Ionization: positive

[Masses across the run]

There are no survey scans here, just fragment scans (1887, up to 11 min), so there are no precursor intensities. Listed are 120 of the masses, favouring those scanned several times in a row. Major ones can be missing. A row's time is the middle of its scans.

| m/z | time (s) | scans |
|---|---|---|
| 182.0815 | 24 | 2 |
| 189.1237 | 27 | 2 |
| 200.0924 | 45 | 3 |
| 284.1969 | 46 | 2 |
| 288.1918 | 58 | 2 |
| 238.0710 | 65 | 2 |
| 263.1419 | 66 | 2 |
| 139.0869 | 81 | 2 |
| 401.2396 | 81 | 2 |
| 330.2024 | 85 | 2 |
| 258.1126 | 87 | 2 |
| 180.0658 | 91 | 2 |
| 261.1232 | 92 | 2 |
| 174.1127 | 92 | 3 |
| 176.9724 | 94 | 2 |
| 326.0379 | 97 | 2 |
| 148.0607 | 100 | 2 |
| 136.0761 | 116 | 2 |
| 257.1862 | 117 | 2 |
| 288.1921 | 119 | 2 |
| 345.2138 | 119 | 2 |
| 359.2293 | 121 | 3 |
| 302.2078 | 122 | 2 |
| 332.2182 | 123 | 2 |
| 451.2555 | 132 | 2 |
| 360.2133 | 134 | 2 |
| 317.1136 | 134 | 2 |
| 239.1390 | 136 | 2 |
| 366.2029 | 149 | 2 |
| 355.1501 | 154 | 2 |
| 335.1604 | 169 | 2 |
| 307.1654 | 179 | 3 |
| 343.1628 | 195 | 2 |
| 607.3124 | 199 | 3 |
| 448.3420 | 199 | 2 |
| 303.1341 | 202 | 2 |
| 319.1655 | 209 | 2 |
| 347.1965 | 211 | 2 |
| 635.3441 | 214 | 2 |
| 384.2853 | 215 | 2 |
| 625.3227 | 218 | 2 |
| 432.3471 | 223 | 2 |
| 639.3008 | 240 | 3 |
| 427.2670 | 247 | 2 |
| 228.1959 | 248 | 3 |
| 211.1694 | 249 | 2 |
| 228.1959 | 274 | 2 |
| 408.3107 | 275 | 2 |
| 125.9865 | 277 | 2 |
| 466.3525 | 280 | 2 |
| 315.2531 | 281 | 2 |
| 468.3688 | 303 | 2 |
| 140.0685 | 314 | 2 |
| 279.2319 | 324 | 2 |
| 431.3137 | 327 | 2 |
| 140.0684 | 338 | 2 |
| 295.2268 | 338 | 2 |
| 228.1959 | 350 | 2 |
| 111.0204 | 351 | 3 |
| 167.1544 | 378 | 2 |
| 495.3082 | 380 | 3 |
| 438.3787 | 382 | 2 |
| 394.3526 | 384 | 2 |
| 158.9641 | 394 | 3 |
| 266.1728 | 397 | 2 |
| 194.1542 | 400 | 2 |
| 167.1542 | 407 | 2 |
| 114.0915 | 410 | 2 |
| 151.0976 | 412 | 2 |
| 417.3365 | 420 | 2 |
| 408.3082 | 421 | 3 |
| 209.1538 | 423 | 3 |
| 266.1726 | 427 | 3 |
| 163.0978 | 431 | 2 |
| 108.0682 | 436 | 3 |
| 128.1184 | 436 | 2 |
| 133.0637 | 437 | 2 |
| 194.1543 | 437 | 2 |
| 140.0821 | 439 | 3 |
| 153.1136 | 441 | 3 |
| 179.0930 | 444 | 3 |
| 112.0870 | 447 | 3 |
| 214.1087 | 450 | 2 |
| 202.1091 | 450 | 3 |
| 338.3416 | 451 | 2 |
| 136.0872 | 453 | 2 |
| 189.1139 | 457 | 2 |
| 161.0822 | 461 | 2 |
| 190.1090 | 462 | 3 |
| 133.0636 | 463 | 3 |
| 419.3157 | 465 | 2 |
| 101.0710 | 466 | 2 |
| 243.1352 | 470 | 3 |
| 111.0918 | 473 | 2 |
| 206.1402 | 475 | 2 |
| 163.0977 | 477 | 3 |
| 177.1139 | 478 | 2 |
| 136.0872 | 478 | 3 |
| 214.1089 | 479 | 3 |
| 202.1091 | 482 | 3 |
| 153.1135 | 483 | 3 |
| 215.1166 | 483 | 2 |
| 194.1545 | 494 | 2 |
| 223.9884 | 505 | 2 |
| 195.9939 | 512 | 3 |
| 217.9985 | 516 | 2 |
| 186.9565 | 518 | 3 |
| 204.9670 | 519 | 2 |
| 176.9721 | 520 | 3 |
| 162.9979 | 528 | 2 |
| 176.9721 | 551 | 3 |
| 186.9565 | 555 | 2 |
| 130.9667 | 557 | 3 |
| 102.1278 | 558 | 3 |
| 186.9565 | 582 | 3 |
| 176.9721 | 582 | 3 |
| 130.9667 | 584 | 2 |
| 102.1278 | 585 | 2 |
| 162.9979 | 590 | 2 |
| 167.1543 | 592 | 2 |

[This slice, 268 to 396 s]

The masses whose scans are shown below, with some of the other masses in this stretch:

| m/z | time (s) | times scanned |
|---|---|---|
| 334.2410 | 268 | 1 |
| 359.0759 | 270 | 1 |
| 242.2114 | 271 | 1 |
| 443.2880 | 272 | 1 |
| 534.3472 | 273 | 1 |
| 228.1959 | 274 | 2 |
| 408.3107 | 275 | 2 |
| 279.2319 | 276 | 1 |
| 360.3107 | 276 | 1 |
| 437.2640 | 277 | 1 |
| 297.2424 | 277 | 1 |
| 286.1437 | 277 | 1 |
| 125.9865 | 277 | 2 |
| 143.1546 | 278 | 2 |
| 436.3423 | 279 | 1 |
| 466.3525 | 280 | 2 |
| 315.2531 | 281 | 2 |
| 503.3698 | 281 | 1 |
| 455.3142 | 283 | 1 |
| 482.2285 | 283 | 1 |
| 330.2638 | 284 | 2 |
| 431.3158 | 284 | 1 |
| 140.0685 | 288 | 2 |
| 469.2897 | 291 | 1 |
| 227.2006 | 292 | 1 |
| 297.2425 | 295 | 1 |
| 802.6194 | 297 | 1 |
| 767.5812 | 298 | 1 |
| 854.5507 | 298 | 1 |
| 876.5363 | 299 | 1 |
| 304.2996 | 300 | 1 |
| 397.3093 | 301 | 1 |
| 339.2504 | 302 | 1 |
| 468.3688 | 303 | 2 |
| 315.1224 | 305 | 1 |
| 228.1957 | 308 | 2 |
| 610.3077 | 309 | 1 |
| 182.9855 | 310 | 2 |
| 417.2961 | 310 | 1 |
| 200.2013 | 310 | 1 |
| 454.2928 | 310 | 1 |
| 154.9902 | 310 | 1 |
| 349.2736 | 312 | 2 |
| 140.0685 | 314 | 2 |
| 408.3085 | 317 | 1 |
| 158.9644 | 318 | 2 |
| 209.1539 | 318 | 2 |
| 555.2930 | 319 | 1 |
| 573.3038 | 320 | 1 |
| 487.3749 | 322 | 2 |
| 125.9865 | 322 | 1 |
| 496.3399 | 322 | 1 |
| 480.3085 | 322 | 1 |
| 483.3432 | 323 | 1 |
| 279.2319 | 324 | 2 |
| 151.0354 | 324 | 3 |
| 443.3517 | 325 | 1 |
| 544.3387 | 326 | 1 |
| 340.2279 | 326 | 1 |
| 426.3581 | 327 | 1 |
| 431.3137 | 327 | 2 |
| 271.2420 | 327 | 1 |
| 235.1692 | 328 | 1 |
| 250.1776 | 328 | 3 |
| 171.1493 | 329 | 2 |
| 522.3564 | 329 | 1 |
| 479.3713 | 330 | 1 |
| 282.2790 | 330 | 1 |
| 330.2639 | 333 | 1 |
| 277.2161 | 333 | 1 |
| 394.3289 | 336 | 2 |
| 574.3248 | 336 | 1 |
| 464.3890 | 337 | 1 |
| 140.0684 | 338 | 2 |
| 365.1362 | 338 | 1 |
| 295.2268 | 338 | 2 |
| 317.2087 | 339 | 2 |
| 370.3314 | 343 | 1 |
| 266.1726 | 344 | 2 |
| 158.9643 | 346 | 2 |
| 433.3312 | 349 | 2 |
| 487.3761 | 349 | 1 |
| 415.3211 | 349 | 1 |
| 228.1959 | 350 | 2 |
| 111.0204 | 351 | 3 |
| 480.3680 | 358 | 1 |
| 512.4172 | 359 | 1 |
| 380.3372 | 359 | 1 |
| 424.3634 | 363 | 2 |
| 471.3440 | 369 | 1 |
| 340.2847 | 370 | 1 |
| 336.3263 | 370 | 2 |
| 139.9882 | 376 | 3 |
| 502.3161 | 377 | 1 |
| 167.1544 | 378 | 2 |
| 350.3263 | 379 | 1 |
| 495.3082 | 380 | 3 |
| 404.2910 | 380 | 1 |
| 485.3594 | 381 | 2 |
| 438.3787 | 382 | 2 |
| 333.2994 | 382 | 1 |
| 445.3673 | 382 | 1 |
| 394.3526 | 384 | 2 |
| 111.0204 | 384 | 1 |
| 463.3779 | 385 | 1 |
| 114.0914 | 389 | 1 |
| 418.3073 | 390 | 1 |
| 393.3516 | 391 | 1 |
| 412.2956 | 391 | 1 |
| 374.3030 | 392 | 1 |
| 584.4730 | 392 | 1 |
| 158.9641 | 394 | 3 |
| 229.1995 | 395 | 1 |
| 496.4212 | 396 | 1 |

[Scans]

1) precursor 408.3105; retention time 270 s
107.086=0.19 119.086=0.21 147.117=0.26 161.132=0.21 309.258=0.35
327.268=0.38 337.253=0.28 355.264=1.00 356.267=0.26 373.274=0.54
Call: The ion is C24H42NO4+. Confidence 1.00. Class: Steroids and steroid derivatives.
Fragment ions:
  107.086 C8H11+
  119.086 C9H11+
  147.117 C11H15+
  161.132 C12H17+
  309.258 C23H33+
  327.268 C23H35O+
  337.253 C24H33O+
  355.264 C24H35O2+
  373.274 C24H37O3+

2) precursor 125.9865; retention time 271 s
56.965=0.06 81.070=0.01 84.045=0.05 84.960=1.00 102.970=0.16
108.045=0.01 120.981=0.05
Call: Probably not a sample metabolite as such: calcium adduct ion, CaC3H4NO2+. Confidence 0.65.

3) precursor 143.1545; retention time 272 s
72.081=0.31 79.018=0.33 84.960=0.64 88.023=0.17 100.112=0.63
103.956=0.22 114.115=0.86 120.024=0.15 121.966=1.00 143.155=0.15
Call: Likely formula C8H18N2 ([M+H]+, ion C8H19N2+). Much of the strong signal is not assigned to this ion.

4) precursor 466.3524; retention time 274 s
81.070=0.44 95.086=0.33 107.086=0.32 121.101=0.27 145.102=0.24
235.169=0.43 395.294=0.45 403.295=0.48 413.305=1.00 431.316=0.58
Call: Likely formula C27H44O5 ([M+NH4]+, ion C27H48NO5+). Confidence 0.88.
Fragment ions:
  81.070 C6H9+
  95.086 C7H11+
  107.086 C8H11+
  121.101 C9H13+
  145.102 C11H13+
  235.169 C15H23O2+
  395.294 C27H39O2+
  413.305 C27H41O3+
  431.316 C27H43O4+
Ranked candidates for C27H44O5 [M+NH4]+:
  CC(C)CC1(O)CC(C)C2C1C(=O)C1C3C(O)C(O)C4CC(O)CCC4(C)C3CCC12C 0.20
  none of these 0.80

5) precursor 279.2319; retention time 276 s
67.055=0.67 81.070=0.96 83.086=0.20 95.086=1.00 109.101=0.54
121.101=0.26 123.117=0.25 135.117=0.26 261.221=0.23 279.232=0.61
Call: The ion is C18H31O2+. Confidence 1.00. Class: Fatty Acyls.
Fragment ions:
  67.055 C5H7+
  81.070 C6H9+
  83.086 C6H11+
  95.086 C7H11+
  109.101 C8H13+
  121.101 C9H13+
  123.117 C9H15+
  135.117 C10H15+
  261.221 C18H29O+
  279.232 precursor

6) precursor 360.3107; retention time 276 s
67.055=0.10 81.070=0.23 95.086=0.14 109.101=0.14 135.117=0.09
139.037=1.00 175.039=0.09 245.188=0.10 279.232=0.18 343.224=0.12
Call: Ion formula probably C20H42NO4+. A better scan would help confirm this. Much of the strong signal is not assigned to this ion.

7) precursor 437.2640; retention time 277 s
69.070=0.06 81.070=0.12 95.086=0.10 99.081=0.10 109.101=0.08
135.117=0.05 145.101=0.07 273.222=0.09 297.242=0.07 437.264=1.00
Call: By mass alone: 145.101 C11H13+, 135.117 C10H15+, 109.101 C8H13+, 99.081 C6H11O+, 95.086 C7H11+, 81.070 C6H9+, 69.070 C5H9+. Ranked ion formulas (unconfirmed): C23H37N2O6+ 0.33.

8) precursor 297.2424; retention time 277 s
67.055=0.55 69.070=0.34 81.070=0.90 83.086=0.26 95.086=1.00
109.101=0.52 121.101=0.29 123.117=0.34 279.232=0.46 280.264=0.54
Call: The ion is C18H33O3+. Confidence 1.00.
Fragment ions:
  67.055 C5H7+
  69.070 C5H9+
  81.070 C6H9+
  83.086 C6H11+
  95.086 C7H11+
  109.101 C8H13+
  121.101 C9H13+
  123.117 C9H15+
  279.232 C18H31O2+

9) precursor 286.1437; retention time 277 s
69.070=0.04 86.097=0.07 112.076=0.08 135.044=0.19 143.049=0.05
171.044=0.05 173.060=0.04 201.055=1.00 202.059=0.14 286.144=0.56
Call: Piperine, C17H19NO3, [M+H]+, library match (level 2). SMILES O=C(C=CC=Cc1ccc2c(c1)OCO2)N1CCCCC1. Belongs to Alkaloids and derivatives.
Fragment ions:
  69.070 C5H9+
  86.097 C5H12N+ (piece *N1CCCCC1)
  112.076 C6H10NO+ (piece *C(=O)N1CCCCC1)
  135.044 C8H7O2+
  143.049 C10H7O+
  171.044 C11H7O2+
  173.060 C11H9O2+ (piece *C=CC=Cc1ccc2c(c1)OCO2)
  201.055 C12H9O3+ (piece *C(=O)C=CC=Cc1ccc2c(c1)OCO2)
  286.144 precursor

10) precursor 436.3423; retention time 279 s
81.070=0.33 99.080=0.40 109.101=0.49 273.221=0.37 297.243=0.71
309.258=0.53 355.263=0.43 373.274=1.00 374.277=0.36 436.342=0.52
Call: Ion formula probably C26H46NO4+. Confidence 0.84.
Fragment ions:
  81.070 C6H9+
  99.080 C6H11O+
  109.101 C8H13+
  273.221 C19H29O+
  297.243 C18H33O3+
  309.258 C23H33+
  355.263 C24H35O2+
  373.274 C24H37O3+
  436.342 precursor
Ranked candidates for C26H42O4 [M+NH4]+:
  Maxacalcitol, C=C1C(=CC=C2CCCC3(C)C2CCC3C(C)OCCC(C)(C)O)CC(O)CC1O 0.22
  none of these 0.78

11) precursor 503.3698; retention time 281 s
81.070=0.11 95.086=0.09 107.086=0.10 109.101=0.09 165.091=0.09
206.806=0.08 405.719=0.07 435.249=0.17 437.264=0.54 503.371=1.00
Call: Ion formula probably C29H52NaO5+. The call may need more than this one scan.

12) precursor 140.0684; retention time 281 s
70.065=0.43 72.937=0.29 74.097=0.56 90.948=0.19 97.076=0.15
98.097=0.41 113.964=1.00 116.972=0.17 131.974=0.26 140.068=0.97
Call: By mass alone: 70.065 C4H8N+.

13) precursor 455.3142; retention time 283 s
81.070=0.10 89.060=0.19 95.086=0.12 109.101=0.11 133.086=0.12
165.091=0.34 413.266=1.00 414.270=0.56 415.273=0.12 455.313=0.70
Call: Ion formula probably C27H44NaO4+. Confidence 0.58.
Fragment ions:
  81.070 C6H9+
  95.086 C7H11+
  109.101 C8H13+
  165.091 C10H13O2+
  413.266 C24H38NaO4+
  455.313 precursor
Ranked candidates for C27H44O4 [M+Na]+:
  Cc1c(C)c2c(c(C)c1O)CCC(C)(CCCC(C)CCCC(C)CCCC(=O)O)O2 0.32
  CC(C)OC(=O)CCC(C)C1CCC2C3CCC4CC(=O)CCC4(C)C3CC(O)C12C 0.04
  none of these 0.64

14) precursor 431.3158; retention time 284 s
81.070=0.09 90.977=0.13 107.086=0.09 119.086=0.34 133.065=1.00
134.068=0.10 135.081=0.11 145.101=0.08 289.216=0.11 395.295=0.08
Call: The ion is C27H43O4+. Confidence 0.98.
Fragment ions:
  81.070 C6H9+
  107.086 C8H11+
  119.086 C9H11+
  133.065 C9H9O+
  135.081 C9H11O+
  145.101 C11H13+
  289.216 C19H29O2+
  395.295 C27H39O2+

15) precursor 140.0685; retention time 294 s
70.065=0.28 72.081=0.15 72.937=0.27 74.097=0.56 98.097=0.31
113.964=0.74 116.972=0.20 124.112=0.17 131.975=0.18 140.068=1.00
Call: By mass alone: 72.081 C4H10N+, 70.065 C4H8N+.

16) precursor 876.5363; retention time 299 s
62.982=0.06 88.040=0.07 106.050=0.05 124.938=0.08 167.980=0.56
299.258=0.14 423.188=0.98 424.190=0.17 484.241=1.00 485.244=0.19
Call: By mass alone: 106.050 C3H8NO3+, 88.040 C3H6NO2+.

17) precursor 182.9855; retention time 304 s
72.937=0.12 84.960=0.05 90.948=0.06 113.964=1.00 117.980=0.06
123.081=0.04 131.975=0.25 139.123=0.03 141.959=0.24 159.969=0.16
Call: Likely inorganic or metal-containing ion. Confidence 0.80.

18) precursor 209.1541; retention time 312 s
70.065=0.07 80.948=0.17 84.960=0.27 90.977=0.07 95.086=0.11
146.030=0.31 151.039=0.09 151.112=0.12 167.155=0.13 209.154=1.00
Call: By mass alone: 167.155 C10H19N2+, 151.112 C10H15O+, 95.086 C7H11+.

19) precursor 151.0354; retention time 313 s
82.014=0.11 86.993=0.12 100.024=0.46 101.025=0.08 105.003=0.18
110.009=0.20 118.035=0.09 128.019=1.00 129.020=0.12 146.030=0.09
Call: Probably not a sample metabolite as such: magnesium adduct ion, MgC5H7N2O2+. Confidence 0.79.

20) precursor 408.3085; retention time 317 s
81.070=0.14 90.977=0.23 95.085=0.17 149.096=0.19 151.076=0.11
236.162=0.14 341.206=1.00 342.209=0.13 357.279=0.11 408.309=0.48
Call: Ion formula probably C22H43NNaO4+. This ion alone may not settle the call. Much of the strong signal is not assigned to this ion.

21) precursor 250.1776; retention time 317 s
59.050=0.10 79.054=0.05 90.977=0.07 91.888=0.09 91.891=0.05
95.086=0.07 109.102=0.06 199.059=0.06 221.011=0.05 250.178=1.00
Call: The ion is C13H25NNaO2+. This ion alone may not settle the call.

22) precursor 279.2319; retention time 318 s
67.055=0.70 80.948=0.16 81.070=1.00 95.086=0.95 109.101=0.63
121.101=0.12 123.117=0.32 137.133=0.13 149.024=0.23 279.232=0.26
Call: Tentatively the lipid FA 18:2;O (C18H32O3, [M+H-H2O]+). Confidence 0.55.
Fragment ions:
  67.055 C5H7+
  81.070 C6H9+
  95.086 C7H11+
  109.101 C8H13+
  121.101 C9H13+
  123.117 C9H15+
  137.133 C10H17+
  279.232 precursor

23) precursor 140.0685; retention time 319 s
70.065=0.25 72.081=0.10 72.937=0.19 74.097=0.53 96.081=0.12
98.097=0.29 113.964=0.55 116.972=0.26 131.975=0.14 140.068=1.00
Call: By mass alone: 72.081 C4H10N+, 70.065 C4H8N+.

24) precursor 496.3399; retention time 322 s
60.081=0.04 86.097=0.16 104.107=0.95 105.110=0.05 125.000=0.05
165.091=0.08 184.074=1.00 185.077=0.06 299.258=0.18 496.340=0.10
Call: lysophosphatidylcholine; LPC 16:0; C24H50NO7P; [M+H]+.
Fragment ions:
  60.081 C3H10N+
  86.097 C5H12N+
  104.107 C5H14NO+
  125.000 C2H6O4P+
  165.091 C10H13O2+
  184.074 C5H15NO4P+
  299.258 C18H35O3+
  496.340 precursor

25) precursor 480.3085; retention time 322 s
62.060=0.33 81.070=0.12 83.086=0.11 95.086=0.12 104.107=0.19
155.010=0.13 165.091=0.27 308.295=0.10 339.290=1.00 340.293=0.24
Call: Fragments are those of a lysophosphatidylethanolamine. Mass fits LPE 18:1, C23H46NO7P, as [M+H]+.
Fragment ions:
  62.060 C2H8NO+
  81.070 C6H9+
  83.086 C6H11+
  95.086 C7H11+
  155.010 C3H8O5P+
  165.091 C10H13O2+
  308.295 C20H38NO+
  339.290 C21H39O3+

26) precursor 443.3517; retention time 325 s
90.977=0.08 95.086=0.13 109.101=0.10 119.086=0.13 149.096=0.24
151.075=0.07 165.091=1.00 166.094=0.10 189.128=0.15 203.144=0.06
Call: The ion is C29H47O3+. Confidence 1.00. Class: Prenol lipids.
Fragment ions:
  95.086 C7H11+
  109.101 C8H13+
  119.086 C9H11+
  149.096 C10H13O+
  151.075 C9H11O2+
  165.091 C10H13O2+
  189.128 C13H17O+
  203.144 C14H19O+
Ranked candidates:
  13'-carboxy-alpha-tocopherol, Cc1c(C)c2c(c(C)c1O)CCC(C)(CCCC(C)CCCC(C)CCCC(C)C(=O)O)O2 as [M+H-H2O]+ 0.14
  CC(C)=CCCC(C)=CCCC(C)=CCCC(C)(O)CCc1c(C)c(O)c(C)c(C)c1O as [M+H]+ 0.13
  none of these 0.73

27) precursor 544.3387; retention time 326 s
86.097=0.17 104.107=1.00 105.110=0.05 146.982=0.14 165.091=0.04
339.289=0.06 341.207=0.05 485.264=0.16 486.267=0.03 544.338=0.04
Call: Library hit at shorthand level: LPC 18:1 | C26H52NO7P | [M+Na]+. Double-bond position and branching are not determined. Belongs to lysophosphatidylcholine.
Fragment ions:
  86.097 C5H12N+
  104.107 C5H14NO+
  146.982 C2H5NaO4P+
  339.289 C21H39O3+
  485.264 C23H43NaO7P+
  544.338 precursor

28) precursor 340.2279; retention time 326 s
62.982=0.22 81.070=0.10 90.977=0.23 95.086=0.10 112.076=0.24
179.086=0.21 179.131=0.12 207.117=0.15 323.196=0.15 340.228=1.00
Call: The ion is C17H35NNaO2S+. This ion alone may not settle the call.

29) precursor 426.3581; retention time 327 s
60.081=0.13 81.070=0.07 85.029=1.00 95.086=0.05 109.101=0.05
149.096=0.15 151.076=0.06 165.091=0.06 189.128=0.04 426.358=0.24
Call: The ion is C25H48NO4+. Confidence 1.00. Class: Fatty Acyls.
Fragment ions:
  60.081 C3H10N+
  81.070 C6H9+
  85.029 C4H5O2+
  95.086 C7H11+
  109.101 C8H13+
  149.096 C10H13O+
  151.076 C9H11O2+
  165.091 C10H13O2+
  189.128 C13H17O+
  426.358 precursor

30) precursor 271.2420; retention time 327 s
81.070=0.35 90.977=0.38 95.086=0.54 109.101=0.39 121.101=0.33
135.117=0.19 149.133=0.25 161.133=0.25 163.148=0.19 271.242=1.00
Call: The ion is C20H31+. Confidence 1.00.
Fragment ions:
  81.070 C6H9+
  95.086 C7H11+
  109.101 C8H13+
  121.101 C9H13+
  135.117 C10H15+
  149.133 C11H17+
  161.133 C12H17+
  163.148 C12H19+
  271.242 precursor

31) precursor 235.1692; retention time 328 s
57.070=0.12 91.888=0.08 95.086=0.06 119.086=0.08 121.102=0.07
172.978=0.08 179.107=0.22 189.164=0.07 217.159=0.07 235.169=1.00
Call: The ion is C15H23O2+. Confidence 1.00.
Fragment ions:
  57.070 C4H9+
  95.086 C7H11+
  119.086 C9H11+
  121.102 C9H13+
  179.107 C11H15O2+
  189.164 C14H21+
  217.159 C15H21O+
  235.169 precursor

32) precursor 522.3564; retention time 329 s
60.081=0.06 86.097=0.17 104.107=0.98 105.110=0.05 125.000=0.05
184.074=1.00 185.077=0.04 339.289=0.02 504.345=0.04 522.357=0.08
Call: Appears at about the same time as scan 27, and together they fit one molecule, C26H52NO7P, as [M+Na]+ there and [M+H]+ here. LPC 18:1, C26H52NO7P, [M+H]+; lysophosphatidylcholine by its class-specific fragments.
Fragment ions:
  60.081 C3H10N+
  86.097 C5H12N+
  104.107 C5H14NO+
  125.000 C2H6O4P+
  184.074 C5H15NO4P+
  522.357 precursor

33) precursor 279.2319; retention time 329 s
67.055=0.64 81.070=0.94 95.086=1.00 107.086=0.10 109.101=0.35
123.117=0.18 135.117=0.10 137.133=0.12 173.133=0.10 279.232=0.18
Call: The ion is C18H31O2+. Confidence 1.00. Class: Fatty Acyls.
Fragment ions:
  67.055 C5H7+
  81.070 C6H9+
  95.086 C7H11+
  107.086 C8H11+
  109.101 C8H13+
  123.117 C9H15+
  135.117 C10H15+
  137.133 C10H17+
  279.232 precursor

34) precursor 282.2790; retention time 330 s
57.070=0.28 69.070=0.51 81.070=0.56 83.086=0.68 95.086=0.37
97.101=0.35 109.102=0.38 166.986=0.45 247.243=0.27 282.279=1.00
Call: The ion is C18H36NO+. Confidence 1.00.
Fragment ions:
  57.070 C4H9+
  69.070 C5H9+
  81.070 C6H9+
  83.086 C6H11+
  95.086 C7H11+
  97.101 C7H13+
  109.102 C8H13+
  247.243 C18H31+
  282.279 precursor

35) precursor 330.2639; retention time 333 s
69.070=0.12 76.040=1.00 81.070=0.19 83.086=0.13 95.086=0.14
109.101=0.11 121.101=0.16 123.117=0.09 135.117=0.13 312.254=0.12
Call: Formula C18H35NO4, ion [M+H]+. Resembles 3-hydroxyhexadecanoyl glycine (CCCCCCCCCCCCCC(O)CC(=O)NCC(=O)O) but not peak for peak; possibly an isomer. Chain isomers are possible. Belongs to Organic acids and derivatives > Carboxylic acids and derivatives.
Fragment ions:
  69.070 C5H9+
  76.040 C2H6NO2+
  81.070 C6H9+
  83.086 C6H11+
  95.086 C7H11+
  109.101 C8H13+
  121.101 C9H13+
  123.117 C9H15+
  135.117 C10H15+
  312.254 C18H34NO3+

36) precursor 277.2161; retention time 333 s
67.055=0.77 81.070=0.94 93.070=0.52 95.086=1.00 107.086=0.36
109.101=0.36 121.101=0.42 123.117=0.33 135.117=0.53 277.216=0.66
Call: The ion is C18H29O2+. Confidence 1.00. Class: Fatty Acyls.
Fragment ions:
  67.055 C5H7+
  81.070 C6H9+
  93.070 C7H9+
  95.086 C7H11+
  107.086 C8H11+
  109.101 C8H13+
  121.101 C9H13+
  123.117 C9H15+
  135.117 C10H15+
  277.216 precursor

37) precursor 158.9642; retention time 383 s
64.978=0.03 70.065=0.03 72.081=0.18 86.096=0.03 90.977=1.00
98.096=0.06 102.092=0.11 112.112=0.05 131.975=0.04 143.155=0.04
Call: Not annotated.

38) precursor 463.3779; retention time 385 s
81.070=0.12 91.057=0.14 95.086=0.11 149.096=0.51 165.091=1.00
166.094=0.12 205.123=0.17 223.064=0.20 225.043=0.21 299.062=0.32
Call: Tentatively Cc1c(C)c2c(c(C)c1O)CCC(C)(CCCC(C)CCCC(C)(O)CCCC(C)(C)O)O2 or a related isomer (C29H50O4, [M+H]+). Confidence 0.51. Class: Prenol lipids.
Fragment ions:
  81.070 C6H9+
  95.086 C7H11+
  149.096 C10H13O+
  165.091 C10H13O2+
  205.123 C13H17O2+
Ranked candidates for C29H50O4 [M+H]+:
  Cc1c(C)c2c(c(C)c1O)CCC(C)(CCCC(C)CCCC(C)(O)CCCC(C)(C)O)O2 0.39
  Cc1c(C)c2c(c(C)c1O)CCC(C)(CCCC(C)CC(O)CC(C)CCCC(C)(C)O)O2 0.05
  Cc1c(C)c2c(c(C)c1O)CC(OO)C(C)(CCCC(C)CCCC(C)CCCC(C)C)O2 0.04
  none of these 0.52

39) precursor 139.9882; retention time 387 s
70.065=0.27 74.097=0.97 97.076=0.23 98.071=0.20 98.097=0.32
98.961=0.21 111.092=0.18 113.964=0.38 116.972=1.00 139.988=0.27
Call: Likely inorganic or metal-containing ion. A better scan would help confirm this. Confidence 0.78.

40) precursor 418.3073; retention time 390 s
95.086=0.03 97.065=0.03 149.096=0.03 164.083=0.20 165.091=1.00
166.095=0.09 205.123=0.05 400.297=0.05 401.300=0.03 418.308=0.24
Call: By mass alone: 165.091 C10H13O2+. Ranked ion formulas (unconfirmed): C24H40N3O3+ 0.45; C22H45NO4P+ 0.27.

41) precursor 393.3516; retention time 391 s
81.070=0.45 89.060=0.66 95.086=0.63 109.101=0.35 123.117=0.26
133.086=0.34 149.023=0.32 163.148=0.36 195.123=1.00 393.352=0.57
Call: The ion is C29H45+. This ion alone may not settle the call. Confidence 0.97.
Fragment ions:
  81.070 C6H9+
  95.086 C7H11+
  109.101 C8H13+
  123.117 C9H15+
  163.148 C12H19+
  393.352 precursor

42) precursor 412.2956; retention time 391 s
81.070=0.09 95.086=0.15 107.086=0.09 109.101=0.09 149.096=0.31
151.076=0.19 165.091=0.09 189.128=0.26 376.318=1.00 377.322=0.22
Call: Precursor loses HCl to 376.318. By mass alone: 165.091 C10H13O2+, 151.076 C9H11O2+, 149.096 C10H13O+, 109.101 C8H13+, 107.086 C8H11+, 95.086 C7H11+, 81.070 C6H9+.

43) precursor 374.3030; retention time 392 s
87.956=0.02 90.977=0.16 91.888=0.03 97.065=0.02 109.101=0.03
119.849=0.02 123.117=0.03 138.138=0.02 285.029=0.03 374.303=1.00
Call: The ion is C22H41NNaO2+. This ion alone may not settle the call.

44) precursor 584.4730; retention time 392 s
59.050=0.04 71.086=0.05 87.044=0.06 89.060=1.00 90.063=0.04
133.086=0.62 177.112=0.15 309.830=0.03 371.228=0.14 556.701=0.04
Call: Tentatively CCCCCCCCCCCCCCOCCOCCOCCOCCOCCOCCOCCOCCO or a related isomer (C30H62O9, [M+NH4]+). Confidence 0.58. Class: Organooxygen compounds.
Fragment ions:
  71.086 C5H11+
  87.044 C4H7O2+
  89.060 C4H9O2+
  133.086 C6H13O3+
  177.112 C8H17O4+
  371.228 C16H35O9+

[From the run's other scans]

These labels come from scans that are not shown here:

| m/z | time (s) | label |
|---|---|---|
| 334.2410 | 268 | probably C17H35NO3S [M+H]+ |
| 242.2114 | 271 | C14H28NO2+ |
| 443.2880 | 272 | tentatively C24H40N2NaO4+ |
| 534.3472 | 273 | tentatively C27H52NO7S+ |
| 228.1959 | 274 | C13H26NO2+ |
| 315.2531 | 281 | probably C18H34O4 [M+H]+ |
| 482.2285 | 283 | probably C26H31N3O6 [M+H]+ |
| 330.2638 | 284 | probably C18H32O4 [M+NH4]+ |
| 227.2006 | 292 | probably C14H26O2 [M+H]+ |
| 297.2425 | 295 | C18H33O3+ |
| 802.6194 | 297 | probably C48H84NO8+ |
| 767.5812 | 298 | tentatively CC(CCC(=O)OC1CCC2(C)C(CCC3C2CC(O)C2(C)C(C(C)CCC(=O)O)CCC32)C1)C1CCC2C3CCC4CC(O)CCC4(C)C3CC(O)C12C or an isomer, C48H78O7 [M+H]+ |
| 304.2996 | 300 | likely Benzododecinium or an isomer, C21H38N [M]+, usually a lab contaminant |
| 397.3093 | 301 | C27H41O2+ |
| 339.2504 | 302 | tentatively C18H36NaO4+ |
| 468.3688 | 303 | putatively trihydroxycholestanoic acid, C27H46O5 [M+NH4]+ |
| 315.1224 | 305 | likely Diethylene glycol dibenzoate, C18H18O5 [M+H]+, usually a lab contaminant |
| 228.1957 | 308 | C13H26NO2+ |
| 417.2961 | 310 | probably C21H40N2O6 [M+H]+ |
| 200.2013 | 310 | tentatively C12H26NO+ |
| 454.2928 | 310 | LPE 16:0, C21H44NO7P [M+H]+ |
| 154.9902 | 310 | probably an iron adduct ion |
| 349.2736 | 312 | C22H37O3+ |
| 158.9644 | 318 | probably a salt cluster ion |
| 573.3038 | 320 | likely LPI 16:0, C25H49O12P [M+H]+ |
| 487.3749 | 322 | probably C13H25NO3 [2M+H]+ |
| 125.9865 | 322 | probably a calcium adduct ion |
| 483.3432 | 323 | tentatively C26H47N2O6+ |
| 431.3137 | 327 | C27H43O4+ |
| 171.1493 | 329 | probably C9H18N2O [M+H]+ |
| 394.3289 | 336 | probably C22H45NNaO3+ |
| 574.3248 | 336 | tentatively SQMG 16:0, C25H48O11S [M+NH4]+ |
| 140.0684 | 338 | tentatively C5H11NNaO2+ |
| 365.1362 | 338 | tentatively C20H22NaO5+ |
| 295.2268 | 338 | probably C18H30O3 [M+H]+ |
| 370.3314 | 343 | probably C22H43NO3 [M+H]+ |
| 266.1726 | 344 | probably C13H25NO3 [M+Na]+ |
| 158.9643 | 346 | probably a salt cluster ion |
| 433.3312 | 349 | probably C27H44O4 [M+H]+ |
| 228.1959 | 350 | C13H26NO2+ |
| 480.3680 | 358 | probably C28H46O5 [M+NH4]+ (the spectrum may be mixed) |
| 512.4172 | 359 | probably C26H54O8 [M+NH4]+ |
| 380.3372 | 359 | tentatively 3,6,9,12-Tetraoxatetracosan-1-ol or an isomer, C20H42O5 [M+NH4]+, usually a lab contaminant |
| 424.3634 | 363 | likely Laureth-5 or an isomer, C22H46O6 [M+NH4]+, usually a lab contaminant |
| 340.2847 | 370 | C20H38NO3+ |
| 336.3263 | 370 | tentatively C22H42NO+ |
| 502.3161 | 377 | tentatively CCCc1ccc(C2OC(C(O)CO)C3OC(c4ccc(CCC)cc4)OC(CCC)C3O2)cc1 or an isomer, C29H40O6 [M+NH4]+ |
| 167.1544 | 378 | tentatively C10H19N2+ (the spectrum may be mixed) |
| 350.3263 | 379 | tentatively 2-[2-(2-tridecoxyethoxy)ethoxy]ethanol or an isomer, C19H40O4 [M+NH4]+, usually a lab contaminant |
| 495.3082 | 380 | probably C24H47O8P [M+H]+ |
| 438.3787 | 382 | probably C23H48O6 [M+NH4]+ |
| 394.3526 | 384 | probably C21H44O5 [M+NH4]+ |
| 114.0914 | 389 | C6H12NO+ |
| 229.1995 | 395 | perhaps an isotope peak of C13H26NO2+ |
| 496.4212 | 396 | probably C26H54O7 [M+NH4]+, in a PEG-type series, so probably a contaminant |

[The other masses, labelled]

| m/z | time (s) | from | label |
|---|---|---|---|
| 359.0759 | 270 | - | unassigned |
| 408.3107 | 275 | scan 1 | C24H42NO4+ |
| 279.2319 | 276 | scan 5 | C18H31O2+ |
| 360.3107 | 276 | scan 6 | tentatively C20H42NO4+ (the spectrum may be mixed) |
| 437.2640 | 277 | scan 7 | unassigned |
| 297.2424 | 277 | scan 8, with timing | probably [M+H-H2O]+ of the molecule that gives 315.2531 (C18H34O4) |
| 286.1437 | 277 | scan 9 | putatively Piperine, C17H19NO3 [M+H]+ |
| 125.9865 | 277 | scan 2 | probably a calcium adduct ion |
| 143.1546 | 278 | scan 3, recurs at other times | probably C8H18N2 [M+H]+ (the spectrum may be mixed) (perhaps background, or a peak's tail) |
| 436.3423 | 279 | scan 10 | tentatively C26H46NO4+ |
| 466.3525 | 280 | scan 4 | probably C27H44O5 [M+NH4]+ |
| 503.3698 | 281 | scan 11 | tentatively C29H52NaO5+ |
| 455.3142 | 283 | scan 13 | tentatively C27H44NaO4+ |
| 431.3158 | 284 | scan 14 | C27H43O4+ |
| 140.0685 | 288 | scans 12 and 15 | unassigned |
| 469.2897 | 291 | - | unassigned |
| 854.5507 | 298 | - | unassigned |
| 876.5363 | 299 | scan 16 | unassigned |
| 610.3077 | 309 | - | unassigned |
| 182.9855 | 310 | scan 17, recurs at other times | probably an inorganic or metal-containing ion (perhaps background, or a peak's tail) |
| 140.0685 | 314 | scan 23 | unassigned |
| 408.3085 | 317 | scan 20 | tentatively C22H43NNaO4+ (the spectrum may be mixed) |
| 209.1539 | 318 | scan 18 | unassigned |
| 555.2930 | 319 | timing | probably [M+H-H2O]+ of the molecule that gives 573.3038 (likely LPI 16:0) |
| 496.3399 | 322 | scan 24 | LPC 16:0, C24H50NO7P [M+H]+ |
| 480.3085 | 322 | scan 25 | LPE 18:1, C23H46NO7P [M+H]+ |
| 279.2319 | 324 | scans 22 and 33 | tentatively FA 18:2;O, C18H32O3 [M+H-H2O]+ |
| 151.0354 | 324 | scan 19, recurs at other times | probably a magnesium adduct ion (perhaps background, or a peak's tail) |
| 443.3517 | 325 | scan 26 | C29H47O3+ |
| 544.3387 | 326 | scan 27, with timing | probably [M+Na]+ of the molecule that gives 522.3564 (LPC 18:1) |
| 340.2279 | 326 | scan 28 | probably C17H35NNaO2S+ |
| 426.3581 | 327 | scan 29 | C25H48NO4+ |
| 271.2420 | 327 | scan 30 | C20H31+ |
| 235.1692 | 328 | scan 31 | C15H23O2+ |
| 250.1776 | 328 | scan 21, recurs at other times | probably C13H25NNaO2+ (perhaps background, or a peak's tail) |
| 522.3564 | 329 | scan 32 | LPC 18:1, C26H52NO7P [M+H]+ |
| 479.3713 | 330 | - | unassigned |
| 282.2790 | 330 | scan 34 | C18H36NO+ |
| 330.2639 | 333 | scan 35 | tentatively 3-hydroxyhexadecanoyl glycine or an isomer, C18H35NO4 [M+H]+ |
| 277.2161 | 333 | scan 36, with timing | probably [M+H-H2O]+ of the molecule that gives 295.2268 (C18H30O3) |
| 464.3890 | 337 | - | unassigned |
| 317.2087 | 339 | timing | probably [M+Na]+ of the molecule that gives 295.2268 (C18H30O3) |
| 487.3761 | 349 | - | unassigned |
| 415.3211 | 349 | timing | probably [M+H-H2O]+ of the molecule that gives 433.3312 (C27H44O4) |
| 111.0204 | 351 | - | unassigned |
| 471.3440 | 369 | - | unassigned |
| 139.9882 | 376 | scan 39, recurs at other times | probably an inorganic or metal-containing ion (perhaps background, or a peak's tail) |
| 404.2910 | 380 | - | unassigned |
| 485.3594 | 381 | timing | probably [M+Na]+ of the molecule that gives 463.3779 (C29H50O4) |
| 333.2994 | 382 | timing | probably [M+H]+ of the molecule that gives 350.3263 (tentatively 2-[2-(2-tridecoxyethoxy)ethoxy]ethanol or an isomer), usually a lab contaminant |
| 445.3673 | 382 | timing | probably [M+H-H2O]+ of the molecule that gives 463.3779 (C29H50O4) |
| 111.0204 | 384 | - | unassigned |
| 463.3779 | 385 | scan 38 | tentatively Cc1c(C)c2c(c(C)c1O)CCC(C)(CCCC(C)CCCC(C)(O)CCCC(C)(C)O)O2 or an isomer, C29H50O4 [M+H]+ |
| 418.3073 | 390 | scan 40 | unassigned |
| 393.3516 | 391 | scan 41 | probably C29H45+ |
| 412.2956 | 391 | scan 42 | unassigned |
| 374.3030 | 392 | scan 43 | probably C22H41NNaO2+ |
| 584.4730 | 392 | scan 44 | tentatively CCCCCCCCCCCCCCOCCOCCOCCOCCOCCOCCOCCOCCO or an isomer, C30H62O9 [M+NH4]+, usually a lab contaminant |
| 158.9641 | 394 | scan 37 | unassigned |

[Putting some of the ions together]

- At 281 s, 2 masses probably come from one molecule, C18H34O4: 315.2531 [M+H]+ and 297.2424 [M+H-H2O]+.
- At 320 s, 2 masses probably come from one molecule, likely LPI 16:0 (C25H49O12P): 573.3038 [M+H]+ and 555.2930 [M+H-H2O]+.
- At 329 s, 2 masses probably come from one molecule, LPC 18:1 (C26H52NO7P): 522.3564 [M+H]+ and 544.3387 [M+Na]+.
- At 338 s, 3 masses probably come from one molecule, C18H30O3: 295.2268 [M+H]+, 317.2087 [M+Na]+ and 277.2161 [M+H-H2O]+.
- At 349 s, 2 masses probably come from one molecule, C27H44O4: 433.3312 [M+H]+ and 415.3211 [M+H-H2O]+.
- At 379 s, 2 masses probably come from one molecule, tentatively 2-[2-(2-tridecoxyethoxy)ethoxy]ethanol or an isomer (C19H40O4), usually a lab contaminant: 350.3263 [M+NH4]+ and 333.2994 [M+H]+.
- At 385 s, 3 masses probably come from one molecule, tentatively Cc1c(C)c2c(c(C)c1O)CCC(C)(CCCC(C)CCCC(C)(O)CCCC(C)(C)O)O2 or an isomer (C29H50O4): 463.3779 [M+H]+, 485.3594 [M+Na]+ and 445.3673 [M+H-H2O]+.